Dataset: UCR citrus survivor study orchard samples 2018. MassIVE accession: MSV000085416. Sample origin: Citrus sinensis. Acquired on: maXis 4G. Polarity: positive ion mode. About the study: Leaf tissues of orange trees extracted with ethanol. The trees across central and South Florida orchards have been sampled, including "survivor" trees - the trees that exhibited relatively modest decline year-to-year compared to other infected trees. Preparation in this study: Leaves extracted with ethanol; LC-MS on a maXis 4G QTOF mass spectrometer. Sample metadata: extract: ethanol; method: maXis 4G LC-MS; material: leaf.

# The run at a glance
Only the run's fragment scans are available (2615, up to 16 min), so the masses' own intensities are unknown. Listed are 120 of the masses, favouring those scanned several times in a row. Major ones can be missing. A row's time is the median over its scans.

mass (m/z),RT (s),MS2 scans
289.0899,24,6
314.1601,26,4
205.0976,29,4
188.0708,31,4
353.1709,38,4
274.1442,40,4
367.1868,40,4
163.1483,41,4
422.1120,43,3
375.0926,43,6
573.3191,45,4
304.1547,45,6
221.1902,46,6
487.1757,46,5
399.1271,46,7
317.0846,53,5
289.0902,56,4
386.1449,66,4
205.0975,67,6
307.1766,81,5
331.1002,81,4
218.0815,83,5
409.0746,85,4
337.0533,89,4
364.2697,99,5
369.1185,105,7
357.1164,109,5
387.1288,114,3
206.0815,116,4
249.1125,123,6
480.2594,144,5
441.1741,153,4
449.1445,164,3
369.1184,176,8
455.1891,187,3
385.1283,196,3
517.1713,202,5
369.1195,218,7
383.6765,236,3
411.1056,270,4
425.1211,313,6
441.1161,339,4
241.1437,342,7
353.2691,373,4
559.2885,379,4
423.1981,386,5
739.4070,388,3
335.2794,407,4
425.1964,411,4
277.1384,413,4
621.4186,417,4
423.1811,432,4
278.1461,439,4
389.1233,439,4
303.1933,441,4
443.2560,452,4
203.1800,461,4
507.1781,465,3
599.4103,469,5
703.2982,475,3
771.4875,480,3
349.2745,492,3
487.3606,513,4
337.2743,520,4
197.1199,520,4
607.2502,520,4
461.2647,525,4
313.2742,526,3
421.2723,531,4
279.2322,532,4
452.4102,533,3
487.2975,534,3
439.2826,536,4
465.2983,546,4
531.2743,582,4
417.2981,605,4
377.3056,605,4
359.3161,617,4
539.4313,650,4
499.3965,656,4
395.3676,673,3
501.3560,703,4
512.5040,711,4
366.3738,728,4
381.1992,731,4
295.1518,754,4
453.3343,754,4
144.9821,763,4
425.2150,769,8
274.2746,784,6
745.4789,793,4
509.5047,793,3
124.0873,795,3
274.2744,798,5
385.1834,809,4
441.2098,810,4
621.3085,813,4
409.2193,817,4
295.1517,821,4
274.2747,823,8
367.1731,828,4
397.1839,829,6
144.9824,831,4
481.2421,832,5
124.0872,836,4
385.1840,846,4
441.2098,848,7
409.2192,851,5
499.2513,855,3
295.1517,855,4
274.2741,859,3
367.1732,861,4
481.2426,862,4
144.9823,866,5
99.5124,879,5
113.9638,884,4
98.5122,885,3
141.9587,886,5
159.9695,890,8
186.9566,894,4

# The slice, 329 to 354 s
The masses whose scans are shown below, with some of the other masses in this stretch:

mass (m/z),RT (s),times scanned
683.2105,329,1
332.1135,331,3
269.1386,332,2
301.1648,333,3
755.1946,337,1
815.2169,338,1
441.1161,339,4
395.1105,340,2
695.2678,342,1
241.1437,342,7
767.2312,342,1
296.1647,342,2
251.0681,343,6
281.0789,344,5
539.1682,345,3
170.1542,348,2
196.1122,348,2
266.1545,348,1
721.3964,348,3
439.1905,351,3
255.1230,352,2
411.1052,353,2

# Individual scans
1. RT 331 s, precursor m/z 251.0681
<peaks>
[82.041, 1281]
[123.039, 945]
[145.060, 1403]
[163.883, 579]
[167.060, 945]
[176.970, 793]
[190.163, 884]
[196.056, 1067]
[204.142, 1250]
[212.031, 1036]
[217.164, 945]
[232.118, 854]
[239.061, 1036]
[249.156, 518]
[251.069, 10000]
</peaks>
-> The ion is C14H12NaO3+. Another ion of the same compound would help confirm this.

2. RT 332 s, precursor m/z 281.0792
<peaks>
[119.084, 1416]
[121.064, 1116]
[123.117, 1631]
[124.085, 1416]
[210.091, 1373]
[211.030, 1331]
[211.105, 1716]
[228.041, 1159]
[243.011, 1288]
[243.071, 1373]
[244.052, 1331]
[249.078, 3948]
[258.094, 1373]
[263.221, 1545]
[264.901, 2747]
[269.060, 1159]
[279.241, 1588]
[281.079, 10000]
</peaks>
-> Best ion formula, uncertain: C15H14NaO4+. A better scan would help confirm this. Much of the strong signal is not assigned to this ion.

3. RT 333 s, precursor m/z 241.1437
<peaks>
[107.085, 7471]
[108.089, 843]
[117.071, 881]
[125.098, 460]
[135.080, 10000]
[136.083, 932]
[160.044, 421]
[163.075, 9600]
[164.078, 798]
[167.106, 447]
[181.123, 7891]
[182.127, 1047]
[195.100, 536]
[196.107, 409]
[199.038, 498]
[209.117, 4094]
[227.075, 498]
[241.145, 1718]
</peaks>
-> Likely formula C13H20O4 ([M+H]+, ion C13H21O4+). Estimated probability 0.93.
Annotated peaks:
  m/z 241.145 C13H21O4+ precursor
  m/z 209.117 C12H17O3+ loss of CH4O
  m/z 181.123 C11H17O2+ loss of C2H4O2
  m/z 167.106 C10H15O2+ loss of C3H6O2
  m/z 163.075 C10H11O2+
  m/z 135.080 C9H11O+
  m/z 117.071 C9H9+
  m/z 107.085 C8H11+

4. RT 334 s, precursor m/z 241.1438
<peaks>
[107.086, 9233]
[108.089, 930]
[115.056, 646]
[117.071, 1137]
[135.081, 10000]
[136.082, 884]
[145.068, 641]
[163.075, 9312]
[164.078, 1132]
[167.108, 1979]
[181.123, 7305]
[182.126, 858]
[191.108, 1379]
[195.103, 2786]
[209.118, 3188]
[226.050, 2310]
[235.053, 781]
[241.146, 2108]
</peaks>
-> Best ion formula, uncertain: C13H21O4+. A better scan would help confirm this. Estimated probability 0.76.
Annotated peaks:
  m/z 241.146 C13H21O4+ precursor
  m/z 163.075 C10H11O2+
  m/z 135.081 C9H11O+
  m/z 107.086 C8H11+

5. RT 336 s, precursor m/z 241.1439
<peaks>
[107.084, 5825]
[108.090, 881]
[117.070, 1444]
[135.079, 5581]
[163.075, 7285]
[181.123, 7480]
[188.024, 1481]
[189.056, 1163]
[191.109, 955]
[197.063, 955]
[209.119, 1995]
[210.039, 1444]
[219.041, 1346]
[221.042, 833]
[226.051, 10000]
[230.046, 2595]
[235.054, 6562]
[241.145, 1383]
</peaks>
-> Best ion formula, uncertain: C13H21O4+. A better scan would help confirm this.

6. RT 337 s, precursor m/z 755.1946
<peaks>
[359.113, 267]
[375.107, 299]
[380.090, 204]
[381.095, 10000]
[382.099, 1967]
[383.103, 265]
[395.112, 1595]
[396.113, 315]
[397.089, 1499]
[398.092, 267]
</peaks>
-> Tentative formulas, best first: C38H36NaO15+ 0.32.

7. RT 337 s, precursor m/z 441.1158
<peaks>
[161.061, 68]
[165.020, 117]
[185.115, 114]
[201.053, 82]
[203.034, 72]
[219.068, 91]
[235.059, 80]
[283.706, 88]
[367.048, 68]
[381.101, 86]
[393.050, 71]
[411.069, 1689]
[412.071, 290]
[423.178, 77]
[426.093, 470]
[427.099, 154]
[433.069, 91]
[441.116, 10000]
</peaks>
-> Best ion formula, uncertain: C21H22NaO9+. Estimated probability 0.69.
Annotated peaks:
  m/z 441.116 C21H22NaO9+ precursor
  m/z 426.093 C20H19NaO9+•
  m/z 411.069 C19H16NaO9+ loss of C2H6
  m/z 203.034 C11H7O4+

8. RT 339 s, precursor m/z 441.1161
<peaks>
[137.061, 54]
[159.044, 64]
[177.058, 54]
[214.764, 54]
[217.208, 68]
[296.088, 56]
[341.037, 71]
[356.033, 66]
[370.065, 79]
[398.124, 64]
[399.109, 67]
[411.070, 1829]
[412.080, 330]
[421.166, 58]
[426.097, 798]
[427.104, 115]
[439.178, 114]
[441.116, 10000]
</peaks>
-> Best ion formula, uncertain: C21H22NaO9+. A better scan would help confirm this.

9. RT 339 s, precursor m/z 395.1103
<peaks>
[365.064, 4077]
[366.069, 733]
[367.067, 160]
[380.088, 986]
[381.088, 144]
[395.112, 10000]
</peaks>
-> [M+Na]+ of C20H20O7; probably Tangeritin, COc1ccc(-c2cc(=O)c3c(OC)c(OC)c(OC)c(OC)c3o2)cc1 or a near isomer. Estimated probability 0.77.
Possible structures for C20H20O7 [M+Na]+ (probability):
  Tangeritin, COc1ccc(-c2cc(=O)c3c(OC)c(OC)c(OC)c(OC)c3o2)cc1, p=40%
  5,6,7,8-tetramethoxy-2-(2-methoxyphenyl)chromen-4-one, COc1ccccc1-c1cc(=O)c2c(OC)c(OC)c(OC)c(OC)c2o1, p=5%
  Sinensetin, COc1ccc(-c2cc(=O)c3c(OC)c(OC)c(OC)cc3o2)cc1OC, p=4%
  not listed, p=51%
Annotated peaks:
  m/z 395.112 C20H20NaO7+ precursor
  m/z 380.088 C19H17NaO7+•
  m/z 365.064 C18H14NaO7+ loss of C2H6

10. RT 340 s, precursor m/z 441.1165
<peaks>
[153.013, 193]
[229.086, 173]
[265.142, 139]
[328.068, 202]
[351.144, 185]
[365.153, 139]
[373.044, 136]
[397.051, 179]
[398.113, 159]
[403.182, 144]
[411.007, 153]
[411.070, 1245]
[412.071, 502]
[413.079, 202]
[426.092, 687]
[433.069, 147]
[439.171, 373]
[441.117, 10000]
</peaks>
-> Best ion formula, uncertain: C21H22NaO9+.

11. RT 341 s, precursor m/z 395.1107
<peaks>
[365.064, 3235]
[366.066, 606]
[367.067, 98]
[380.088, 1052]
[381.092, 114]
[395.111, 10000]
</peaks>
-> [M+Na]+ of C20H20O7; probably Tangeritin, COc1ccc(-c2cc(=O)c3c(OC)c(OC)c(OC)c(OC)c3o2)cc1 or a near isomer. Estimated probability 0.77.
Possible structures for C20H20O7 [M+Na]+ (probability):
  Tangeritin, COc1ccc(-c2cc(=O)c3c(OC)c(OC)c(OC)c(OC)c3o2)cc1, p=40%
  5,6,7,8-tetramethoxy-2-(2-methoxyphenyl)chromen-4-one, COc1ccccc1-c1cc(=O)c2c(OC)c(OC)c(OC)c(OC)c2o1, p=5%
  Sinensetin, COc1ccc(-c2cc(=O)c3c(OC)c(OC)c(OC)cc3o2)cc1OC, p=4%
  not listed, p=51%
Annotated peaks:
  m/z 395.111 C20H20NaO7+ precursor
  m/z 380.088 C19H17NaO7+•
  m/z 365.064 C18H14NaO7+ loss of C2H6

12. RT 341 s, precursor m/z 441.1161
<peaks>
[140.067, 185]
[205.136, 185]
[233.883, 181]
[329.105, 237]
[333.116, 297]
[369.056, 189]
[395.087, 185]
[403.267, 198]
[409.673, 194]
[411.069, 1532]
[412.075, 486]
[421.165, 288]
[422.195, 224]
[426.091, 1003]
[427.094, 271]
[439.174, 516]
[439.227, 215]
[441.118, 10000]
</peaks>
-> Best ion formula, uncertain: C21H22NaO9+.

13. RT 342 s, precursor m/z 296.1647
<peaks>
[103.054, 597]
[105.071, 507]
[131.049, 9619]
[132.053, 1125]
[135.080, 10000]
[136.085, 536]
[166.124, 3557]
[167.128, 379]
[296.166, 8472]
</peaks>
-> Best ion formula, uncertain: C19H22NO2+. A better scan would help confirm this. Estimated probability 0.80.
Annotated peaks:
  m/z 296.166 C19H22NO2+ precursor
  m/z 135.080 C9H11O+
  m/z 131.049 C9H7O+
  m/z 103.054 C8H7+

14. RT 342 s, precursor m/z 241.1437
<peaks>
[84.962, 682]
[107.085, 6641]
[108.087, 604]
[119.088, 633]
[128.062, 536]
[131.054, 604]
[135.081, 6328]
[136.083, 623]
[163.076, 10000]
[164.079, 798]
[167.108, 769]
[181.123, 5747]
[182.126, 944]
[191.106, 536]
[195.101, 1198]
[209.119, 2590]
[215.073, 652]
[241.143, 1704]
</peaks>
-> Likely formula C13H20O4 ([M+H]+, ion C13H21O4+). Estimated probability 0.92.
Annotated peaks:
  m/z 241.143 C13H21O4+ precursor
  m/z 195.101 C11H15O3+ loss of C2H6O
  m/z 191.106 C12H15O2+
  m/z 181.123 C11H17O2+ loss of C2H4O2
  m/z 163.076 C10H11O2+
  m/z 135.081 C9H11O+
  m/z 107.085 C8H11+

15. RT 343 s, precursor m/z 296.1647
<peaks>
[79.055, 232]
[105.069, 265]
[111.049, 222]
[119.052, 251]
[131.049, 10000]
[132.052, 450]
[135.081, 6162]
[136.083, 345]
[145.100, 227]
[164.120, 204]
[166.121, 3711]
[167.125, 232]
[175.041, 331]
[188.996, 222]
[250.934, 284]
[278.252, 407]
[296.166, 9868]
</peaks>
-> Best ion formula, uncertain: C19H22NO2+. A better scan would help confirm this. Estimated probability 0.80.
Annotated peaks:
  m/z 296.166 C19H22NO2+ precursor
  m/z 135.081 C9H11O+
  m/z 131.049 C9H7O+

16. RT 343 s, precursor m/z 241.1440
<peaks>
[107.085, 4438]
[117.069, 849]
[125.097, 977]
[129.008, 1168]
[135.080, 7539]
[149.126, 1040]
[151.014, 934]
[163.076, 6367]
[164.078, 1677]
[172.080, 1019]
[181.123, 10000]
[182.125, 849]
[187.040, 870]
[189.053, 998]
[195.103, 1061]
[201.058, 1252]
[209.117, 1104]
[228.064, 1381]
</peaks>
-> Best ion formula, uncertain: C13H21O4+. A better scan would help confirm this. Estimated probability 0.87.
Annotated peaks:
  m/z 209.117 C12H17O3+ loss of CH4O
  m/z 163.076 C10H11O2+
  m/z 135.080 C9H11O+
  m/z 125.097 C8H13O+
  m/z 117.069 C9H9+
  m/z 107.085 C8H11+

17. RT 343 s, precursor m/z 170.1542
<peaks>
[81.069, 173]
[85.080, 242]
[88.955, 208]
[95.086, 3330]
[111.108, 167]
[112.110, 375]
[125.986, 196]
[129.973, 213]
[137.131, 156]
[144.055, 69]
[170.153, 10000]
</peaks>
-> The ion is C10H20NO+. Estimated probability 0.99.
Annotated peaks:
  m/z 170.153 C10H20NO+ precursor
  m/z 95.086 C7H11+ loss of C3H9NO

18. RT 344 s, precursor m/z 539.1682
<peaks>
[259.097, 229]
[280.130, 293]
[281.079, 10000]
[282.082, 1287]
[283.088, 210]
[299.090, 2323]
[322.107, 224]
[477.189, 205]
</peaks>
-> The ion is C30H28NaO8+. Estimated probability 0.99.
Annotated peaks:
  m/z 299.090 C15H16NaO5+
  m/z 281.079 C15H14NaO4+

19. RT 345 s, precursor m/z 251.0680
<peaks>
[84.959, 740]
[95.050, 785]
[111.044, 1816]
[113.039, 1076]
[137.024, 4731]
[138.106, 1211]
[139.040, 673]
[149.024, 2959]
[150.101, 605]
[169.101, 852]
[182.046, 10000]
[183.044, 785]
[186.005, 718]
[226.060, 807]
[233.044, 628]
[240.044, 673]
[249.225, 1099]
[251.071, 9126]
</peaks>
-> By mass alone: 113.039 C9H5+, 111.044 C6H7O2+.

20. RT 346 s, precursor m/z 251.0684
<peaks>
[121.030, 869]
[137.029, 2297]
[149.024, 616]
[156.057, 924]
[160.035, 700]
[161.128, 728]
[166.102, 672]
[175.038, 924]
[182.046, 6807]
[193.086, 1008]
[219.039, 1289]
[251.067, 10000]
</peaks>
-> The ion is C14H12NaO3+. Another ion of the same compound would help confirm this.

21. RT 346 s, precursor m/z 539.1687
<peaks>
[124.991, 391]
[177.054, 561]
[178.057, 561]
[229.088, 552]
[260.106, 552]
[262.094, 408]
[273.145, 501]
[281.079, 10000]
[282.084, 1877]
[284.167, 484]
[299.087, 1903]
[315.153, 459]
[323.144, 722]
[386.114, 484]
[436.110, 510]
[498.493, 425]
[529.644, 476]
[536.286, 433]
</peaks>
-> The ion is C30H28NaO8+. Estimated probability 0.98.
Annotated peaks:
  m/z 323.144 C24H19O+
  m/z 281.079 C15H14NaO4+
  m/z 177.054 C10H9O3+

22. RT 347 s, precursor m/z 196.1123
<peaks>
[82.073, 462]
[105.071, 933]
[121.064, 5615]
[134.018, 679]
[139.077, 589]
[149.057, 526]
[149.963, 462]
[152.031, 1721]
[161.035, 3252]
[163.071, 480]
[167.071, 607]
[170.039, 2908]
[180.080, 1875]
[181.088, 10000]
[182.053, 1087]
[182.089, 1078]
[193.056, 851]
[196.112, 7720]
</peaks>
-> Best ion formula, uncertain: C14H14N+. A better scan would help confirm this.

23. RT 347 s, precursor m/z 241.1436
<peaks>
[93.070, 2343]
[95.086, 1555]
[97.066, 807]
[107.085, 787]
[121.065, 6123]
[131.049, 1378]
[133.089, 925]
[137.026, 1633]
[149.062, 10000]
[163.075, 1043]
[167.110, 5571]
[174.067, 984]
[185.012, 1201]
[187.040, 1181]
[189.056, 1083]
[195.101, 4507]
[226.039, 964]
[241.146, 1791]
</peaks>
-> Likely formula C13H20O4 ([M+H]+, ion C13H21O4+). Much of the strong signal is not assigned to this ion.

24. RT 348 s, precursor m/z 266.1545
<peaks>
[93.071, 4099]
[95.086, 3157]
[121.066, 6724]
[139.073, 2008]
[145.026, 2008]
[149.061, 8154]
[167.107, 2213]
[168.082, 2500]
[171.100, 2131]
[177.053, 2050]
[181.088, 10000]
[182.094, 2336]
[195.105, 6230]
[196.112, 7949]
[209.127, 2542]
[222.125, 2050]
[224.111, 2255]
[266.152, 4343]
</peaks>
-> Best ion formula, uncertain: C18H20NO+.

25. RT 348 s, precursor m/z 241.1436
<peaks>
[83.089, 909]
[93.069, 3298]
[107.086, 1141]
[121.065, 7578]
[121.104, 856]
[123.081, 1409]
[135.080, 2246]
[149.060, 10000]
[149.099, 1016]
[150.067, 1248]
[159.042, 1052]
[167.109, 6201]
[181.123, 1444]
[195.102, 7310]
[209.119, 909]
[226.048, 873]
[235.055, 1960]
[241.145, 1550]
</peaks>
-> Likely formula C13H20O4 ([M+H]+, ion C13H21O4+). Estimated probability 0.89.
Annotated peaks:
  m/z 241.145 C13H21O4+ precursor
  m/z 195.102 C11H15O3+ loss of C2H6O
  m/z 181.123 C11H17O2+ loss of C2H4O2
  m/z 150.067 C9H10O2+•
  m/z 135.080 C9H11O+
  m/z 123.081 C8H11O+
  m/z 121.065 C8H9O+
  m/z 107.086 C8H11+
  m/z 93.069 C7H9+

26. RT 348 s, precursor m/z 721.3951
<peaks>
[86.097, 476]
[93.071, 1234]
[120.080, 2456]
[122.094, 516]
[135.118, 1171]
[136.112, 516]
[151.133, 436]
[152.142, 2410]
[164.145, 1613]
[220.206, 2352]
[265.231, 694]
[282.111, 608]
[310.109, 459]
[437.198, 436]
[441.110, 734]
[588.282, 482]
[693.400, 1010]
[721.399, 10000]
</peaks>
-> Losses from the precursor: CO to 693.400. By mass alone: 136.112 C9H14N+, 86.097 C5H12N+. Often a marker: 86.097 (leucine or isoleucine immonium); isomers are possible.

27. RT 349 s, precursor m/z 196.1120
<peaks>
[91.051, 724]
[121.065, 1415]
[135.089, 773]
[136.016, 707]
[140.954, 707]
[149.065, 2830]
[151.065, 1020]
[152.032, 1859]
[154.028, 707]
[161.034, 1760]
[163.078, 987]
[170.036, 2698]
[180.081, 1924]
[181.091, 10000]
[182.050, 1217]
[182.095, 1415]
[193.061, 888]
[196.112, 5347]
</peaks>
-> The ion is C14H14N+. A better scan would help confirm this. Much of the strong signal is not assigned to this ion.

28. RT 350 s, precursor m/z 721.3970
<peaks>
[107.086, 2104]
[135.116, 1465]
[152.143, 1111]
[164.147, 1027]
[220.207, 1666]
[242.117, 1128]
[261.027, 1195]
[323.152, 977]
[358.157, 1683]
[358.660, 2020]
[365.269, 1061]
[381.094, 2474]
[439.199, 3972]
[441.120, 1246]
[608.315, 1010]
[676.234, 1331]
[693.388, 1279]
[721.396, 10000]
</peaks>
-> Best ion formula, uncertain: C43H53N4O6+. Estimated probability 0.58.
Annotated peaks:
  m/z 721.396 C43H53N4O6+ precursor
  m/z 608.315 C42H42NO3+
  m/z 441.120 C24H17N4O5+
  m/z 358.157 C24H22O3+•
  m/z 323.152 C20H21NO3+•
  m/z 261.027 C12H7NO6+•
  m/z 242.117 C15H16NO2+
  m/z 220.207 C15H26N+
  m/z 152.143 C10H18N+
  m/z 135.116 C10H15+
  m/z 107.086 C8H11+

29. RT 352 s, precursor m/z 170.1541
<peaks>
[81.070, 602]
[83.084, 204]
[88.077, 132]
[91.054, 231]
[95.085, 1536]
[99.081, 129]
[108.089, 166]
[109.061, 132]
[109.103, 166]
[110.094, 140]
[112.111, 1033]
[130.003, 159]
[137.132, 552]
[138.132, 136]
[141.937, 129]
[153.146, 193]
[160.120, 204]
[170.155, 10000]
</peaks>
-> The ion is C10H20NO+.

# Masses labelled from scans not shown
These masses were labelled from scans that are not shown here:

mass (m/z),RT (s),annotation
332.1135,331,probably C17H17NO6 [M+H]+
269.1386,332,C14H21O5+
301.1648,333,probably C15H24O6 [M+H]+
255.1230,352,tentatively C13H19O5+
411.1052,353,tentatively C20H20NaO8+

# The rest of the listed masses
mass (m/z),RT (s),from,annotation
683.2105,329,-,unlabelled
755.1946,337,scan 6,unlabelled
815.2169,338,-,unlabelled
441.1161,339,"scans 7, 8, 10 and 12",tentatively C21H22NaO9+
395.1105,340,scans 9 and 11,"likely Tangeritin or an isomer, C20H20O7 [M+Na]+"
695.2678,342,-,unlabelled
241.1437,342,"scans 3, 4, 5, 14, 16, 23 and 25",probably C13H20O4 [M+H]+
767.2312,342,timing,probably [2M+Na]+ of the molecule that gives 395.1105 (likely Tangeritin or an isomer)
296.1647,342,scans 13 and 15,tentatively C19H22NO2+
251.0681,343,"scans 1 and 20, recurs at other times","probably C14H12NaO3+ (perhaps background, or a peak's tail)"
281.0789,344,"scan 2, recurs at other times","tentatively C15H14NaO4+ (the spectrum may be mixed) (perhaps background, or a peak's tail)"
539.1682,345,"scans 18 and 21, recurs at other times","C30H28NaO8+ (perhaps background, or a peak's tail)"
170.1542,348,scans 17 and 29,C10H20NO+
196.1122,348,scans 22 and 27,tentatively C14H14N+
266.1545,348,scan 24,tentatively C18H20NO+
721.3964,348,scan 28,tentatively C43H53N4O6+
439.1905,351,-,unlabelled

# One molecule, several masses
- At 340 s, 2 masses probably come from one molecule, likely Tangeritin or an isomer (C20H20O7): 395.1105 [M+Na]+ and 767.2312 [2M+Na]+.